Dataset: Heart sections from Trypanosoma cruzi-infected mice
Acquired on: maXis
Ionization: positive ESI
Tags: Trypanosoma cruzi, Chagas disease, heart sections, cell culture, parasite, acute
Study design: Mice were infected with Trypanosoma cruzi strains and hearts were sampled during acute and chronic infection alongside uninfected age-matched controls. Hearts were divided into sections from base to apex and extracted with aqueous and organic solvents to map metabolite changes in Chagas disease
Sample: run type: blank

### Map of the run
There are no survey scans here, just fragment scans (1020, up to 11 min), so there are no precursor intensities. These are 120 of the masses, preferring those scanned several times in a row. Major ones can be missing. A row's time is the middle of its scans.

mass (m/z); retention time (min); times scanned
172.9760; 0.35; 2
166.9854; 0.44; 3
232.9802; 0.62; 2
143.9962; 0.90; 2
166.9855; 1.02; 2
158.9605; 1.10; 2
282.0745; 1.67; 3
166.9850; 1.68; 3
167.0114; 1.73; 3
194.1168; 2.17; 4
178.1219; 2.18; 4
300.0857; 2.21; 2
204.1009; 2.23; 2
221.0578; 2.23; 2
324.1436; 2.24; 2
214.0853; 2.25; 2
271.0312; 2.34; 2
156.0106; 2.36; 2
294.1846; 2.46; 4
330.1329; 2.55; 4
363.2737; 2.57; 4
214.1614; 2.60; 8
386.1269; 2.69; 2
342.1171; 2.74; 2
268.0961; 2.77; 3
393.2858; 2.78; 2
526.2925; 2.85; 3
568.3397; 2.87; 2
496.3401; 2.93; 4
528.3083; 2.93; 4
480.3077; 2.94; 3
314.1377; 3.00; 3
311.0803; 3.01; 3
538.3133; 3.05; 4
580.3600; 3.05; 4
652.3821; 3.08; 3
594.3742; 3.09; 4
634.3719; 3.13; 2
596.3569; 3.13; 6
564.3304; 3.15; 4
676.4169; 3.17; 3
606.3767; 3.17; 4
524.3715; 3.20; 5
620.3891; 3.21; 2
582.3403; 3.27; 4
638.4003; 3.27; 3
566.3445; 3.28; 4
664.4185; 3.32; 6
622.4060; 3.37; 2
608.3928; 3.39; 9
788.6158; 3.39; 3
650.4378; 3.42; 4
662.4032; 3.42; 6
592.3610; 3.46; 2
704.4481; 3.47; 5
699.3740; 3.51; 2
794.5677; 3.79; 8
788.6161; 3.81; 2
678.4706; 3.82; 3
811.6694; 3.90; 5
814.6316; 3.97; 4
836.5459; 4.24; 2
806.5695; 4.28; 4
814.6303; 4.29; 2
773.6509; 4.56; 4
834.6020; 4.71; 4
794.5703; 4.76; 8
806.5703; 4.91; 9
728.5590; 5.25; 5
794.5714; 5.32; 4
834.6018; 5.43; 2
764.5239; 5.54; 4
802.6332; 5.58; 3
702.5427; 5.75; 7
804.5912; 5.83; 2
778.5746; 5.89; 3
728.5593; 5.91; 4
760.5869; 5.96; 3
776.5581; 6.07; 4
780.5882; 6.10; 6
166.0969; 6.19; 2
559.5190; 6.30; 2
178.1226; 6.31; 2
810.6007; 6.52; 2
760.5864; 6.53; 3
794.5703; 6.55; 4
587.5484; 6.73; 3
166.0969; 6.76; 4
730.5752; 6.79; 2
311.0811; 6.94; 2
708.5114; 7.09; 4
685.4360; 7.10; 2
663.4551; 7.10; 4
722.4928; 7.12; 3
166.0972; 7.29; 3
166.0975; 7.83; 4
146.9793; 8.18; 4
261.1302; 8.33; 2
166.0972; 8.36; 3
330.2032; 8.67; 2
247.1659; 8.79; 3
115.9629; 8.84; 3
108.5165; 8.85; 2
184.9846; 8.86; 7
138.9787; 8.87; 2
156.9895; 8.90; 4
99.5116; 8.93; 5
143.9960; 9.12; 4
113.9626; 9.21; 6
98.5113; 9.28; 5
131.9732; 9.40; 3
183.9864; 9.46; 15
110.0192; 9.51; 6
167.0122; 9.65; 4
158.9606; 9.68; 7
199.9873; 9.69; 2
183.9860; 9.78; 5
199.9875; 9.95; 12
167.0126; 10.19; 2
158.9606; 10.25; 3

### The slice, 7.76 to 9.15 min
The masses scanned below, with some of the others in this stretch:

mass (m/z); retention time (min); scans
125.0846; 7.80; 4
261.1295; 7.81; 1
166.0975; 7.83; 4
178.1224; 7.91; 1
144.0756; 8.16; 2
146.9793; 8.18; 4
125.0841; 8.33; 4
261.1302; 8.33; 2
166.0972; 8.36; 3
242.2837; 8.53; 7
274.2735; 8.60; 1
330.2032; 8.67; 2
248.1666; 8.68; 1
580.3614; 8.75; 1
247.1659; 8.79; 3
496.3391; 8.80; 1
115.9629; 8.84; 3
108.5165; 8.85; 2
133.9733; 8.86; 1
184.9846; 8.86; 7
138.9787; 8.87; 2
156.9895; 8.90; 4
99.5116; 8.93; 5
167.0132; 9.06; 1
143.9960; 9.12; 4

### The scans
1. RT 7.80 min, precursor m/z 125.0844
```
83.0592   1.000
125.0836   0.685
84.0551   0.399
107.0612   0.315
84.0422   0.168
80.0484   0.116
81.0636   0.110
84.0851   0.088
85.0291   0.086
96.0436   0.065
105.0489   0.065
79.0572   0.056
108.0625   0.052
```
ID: By mass alone: 96.0436 C5H6NO+, 80.0484 C5H6N+.

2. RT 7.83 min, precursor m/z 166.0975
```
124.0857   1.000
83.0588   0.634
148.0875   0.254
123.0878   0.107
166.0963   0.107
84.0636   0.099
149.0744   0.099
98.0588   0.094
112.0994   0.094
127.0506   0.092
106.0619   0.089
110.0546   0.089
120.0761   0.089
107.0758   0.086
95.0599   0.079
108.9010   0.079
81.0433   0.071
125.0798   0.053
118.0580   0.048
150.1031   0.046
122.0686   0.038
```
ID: C8H12N3O+; most likely C8H11N3O as [M+H]+. No structure assigned. Confidence 0.79.
Candidates for C8H11N3O [M+H]+, with the chance of each: CC(=O)Nc1cc(C)cc(N)n1 (in silico) (0.06) | N-(2,4-diaminophenyl)acetamide, CC(=O)Nc1ccc(N)cc1N (0.04) | CC(=O)Nc1ccc(C)c(N)n1 (in silico) (0.03) | CC(=O)Nc1nc(N)ccc1C (in silico) (0.03) | other (0.84)
Peak formulas, by exact mass: 81.0433 C4H5N2+ | 83.0588 C4H7N2+ | 95.0599 C5H7N2+ | 98.0588 C5H8NO+ | 124.0857 C6H10N3+ | 166.0963 C8H12N3O+ precursor

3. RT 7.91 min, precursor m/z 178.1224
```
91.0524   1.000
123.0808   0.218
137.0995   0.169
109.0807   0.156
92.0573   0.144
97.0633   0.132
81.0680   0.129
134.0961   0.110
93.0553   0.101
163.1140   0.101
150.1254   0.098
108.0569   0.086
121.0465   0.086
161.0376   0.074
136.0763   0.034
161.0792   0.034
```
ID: C11H16NO+; most likely C11H15NO as [M+H]+. No structure assigned. Some main peaks are unassigned, so the spectrum may be mixed.

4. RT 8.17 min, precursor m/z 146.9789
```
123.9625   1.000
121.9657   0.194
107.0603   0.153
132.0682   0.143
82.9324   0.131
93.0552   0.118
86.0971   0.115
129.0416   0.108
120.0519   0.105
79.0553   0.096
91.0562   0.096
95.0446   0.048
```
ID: Reads as inorganic or metal-containing ion. A better scan would help confirm this. Confidence 0.78.

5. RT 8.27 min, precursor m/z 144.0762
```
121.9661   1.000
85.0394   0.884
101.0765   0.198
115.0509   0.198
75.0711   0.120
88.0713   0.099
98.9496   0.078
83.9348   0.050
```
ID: Tentative composition C5H10N3O2+. Some main peaks are unassigned, so the spectrum may be mixed.

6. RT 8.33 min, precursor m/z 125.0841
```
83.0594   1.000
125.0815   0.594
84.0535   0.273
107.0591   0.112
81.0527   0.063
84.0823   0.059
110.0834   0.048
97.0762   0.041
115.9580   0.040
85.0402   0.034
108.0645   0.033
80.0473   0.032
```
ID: No confident match or formula.

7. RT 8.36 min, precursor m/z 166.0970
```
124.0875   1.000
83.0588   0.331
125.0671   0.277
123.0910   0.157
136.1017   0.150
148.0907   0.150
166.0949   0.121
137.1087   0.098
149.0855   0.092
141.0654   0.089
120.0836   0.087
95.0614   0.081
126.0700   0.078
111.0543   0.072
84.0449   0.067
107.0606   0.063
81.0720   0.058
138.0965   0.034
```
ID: Ion formula C8H12N3O+; adduct and structure open. A better scan would help confirm this.

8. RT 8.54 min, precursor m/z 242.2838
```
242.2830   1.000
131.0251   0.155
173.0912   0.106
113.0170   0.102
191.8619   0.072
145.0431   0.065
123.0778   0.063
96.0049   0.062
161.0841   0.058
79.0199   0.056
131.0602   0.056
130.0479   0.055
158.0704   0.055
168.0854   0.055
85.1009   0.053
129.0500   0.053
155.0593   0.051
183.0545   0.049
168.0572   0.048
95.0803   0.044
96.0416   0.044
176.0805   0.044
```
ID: Ion formula C16H36N+; adduct and structure open.

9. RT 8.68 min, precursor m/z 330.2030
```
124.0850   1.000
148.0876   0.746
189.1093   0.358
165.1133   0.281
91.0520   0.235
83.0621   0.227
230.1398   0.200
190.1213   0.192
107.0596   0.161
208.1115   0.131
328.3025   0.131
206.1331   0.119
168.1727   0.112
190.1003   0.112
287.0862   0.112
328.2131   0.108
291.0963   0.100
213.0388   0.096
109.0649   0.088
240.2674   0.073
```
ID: By mass alone: 168.1727 C11H22N+, 107.0596 C6H7N2+.

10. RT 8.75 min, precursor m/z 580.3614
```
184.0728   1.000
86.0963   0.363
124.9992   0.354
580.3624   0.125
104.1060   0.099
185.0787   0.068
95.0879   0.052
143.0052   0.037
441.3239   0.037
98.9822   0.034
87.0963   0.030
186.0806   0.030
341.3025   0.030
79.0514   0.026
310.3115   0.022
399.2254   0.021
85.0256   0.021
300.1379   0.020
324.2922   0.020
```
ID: C28H55NO9P+; most likely C28H54NO9P as [M+H]+. No structure assigned. Confidence 0.77. Class: Glycerophospholipids.
Peak formulas, by exact mass: 86.0963 C5H12N+ | 104.1060 C5H14NO+ | 580.3624 C28H55NO9P+ precursor

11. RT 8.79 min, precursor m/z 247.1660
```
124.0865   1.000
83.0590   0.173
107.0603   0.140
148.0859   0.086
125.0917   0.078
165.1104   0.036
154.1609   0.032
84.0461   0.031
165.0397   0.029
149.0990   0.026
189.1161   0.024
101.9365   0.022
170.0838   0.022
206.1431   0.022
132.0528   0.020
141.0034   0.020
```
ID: Ion formula C12H19N6+; adduct and structure open. A better scan would help confirm this. Confidence 0.97.
Peak formulas, by exact mass: 83.0590 C4H7N2+ | 107.0603 C6H7N2+ | 124.0865 C6H10N3+ | 148.0859 C8H10N3+

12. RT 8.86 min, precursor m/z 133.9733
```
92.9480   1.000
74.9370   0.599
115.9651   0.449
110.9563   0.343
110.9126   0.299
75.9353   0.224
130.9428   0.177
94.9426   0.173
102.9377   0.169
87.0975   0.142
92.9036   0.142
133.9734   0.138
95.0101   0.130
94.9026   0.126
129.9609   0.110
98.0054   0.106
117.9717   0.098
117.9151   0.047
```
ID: Reads as inorganic or metal-containing ion. Confidence 0.80.

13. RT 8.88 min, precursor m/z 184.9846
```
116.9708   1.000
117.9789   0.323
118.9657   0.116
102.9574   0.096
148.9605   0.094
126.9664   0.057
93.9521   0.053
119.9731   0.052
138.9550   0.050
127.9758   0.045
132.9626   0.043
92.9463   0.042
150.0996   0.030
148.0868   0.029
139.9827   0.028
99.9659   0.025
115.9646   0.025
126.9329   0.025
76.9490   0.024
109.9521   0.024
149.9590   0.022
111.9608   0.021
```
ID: Reads as inorganic or metal-containing ion. Confidence 0.80.

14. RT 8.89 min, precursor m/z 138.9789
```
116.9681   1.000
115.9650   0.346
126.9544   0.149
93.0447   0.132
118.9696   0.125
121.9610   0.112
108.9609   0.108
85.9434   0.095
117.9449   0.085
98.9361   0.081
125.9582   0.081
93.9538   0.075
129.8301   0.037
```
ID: Reads as inorganic or metal-containing ion. Confidence 0.80.

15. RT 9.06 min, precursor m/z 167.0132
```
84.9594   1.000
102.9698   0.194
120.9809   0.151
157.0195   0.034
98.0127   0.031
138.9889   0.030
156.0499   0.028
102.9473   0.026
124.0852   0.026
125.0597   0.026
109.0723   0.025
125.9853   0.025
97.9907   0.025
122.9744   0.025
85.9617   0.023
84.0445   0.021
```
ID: Reads as inorganic or metal-containing ion. Confidence 0.80.

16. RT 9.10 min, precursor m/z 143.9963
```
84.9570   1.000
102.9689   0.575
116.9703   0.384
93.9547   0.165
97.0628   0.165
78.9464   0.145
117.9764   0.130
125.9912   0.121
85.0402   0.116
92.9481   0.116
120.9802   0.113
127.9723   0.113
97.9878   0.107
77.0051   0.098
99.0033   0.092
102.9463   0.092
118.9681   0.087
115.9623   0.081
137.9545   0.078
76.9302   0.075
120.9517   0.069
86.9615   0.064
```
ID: Reads as inorganic or metal-containing ion. Confidence 0.65.

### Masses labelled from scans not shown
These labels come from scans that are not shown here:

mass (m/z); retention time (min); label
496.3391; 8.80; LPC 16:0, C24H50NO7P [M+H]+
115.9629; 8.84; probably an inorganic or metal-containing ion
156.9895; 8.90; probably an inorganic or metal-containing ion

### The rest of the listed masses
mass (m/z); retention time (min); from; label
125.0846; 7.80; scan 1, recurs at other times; unknown (perhaps background, or a peak's tail)
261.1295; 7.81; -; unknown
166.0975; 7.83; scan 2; probably C8H11N3O [M+H]+
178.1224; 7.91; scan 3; probably C11H15NO [M+H]+ (the spectrum may be mixed)
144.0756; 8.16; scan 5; tentatively C5H10N3O2+ (the spectrum may be mixed)
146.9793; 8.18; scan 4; probably an inorganic or metal-containing ion
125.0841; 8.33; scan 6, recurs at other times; unknown (perhaps background, or a peak's tail)
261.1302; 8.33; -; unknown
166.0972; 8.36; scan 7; probably C8H12N3O+
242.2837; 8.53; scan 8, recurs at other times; probably C16H36N+ (perhaps background, or a peak's tail)
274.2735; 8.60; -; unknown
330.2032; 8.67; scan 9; unknown
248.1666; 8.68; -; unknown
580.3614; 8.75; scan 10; probably C28H54NO9P [M+H]+
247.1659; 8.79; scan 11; probably C12H19N6+
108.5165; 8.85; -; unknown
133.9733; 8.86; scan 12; probably an inorganic or metal-containing ion
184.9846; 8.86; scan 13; probably an inorganic or metal-containing ion
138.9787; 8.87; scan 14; probably an inorganic or metal-containing ion
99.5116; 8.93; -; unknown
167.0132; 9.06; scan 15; probably an inorganic or metal-containing ion
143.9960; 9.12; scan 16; probably an inorganic or metal-containing ion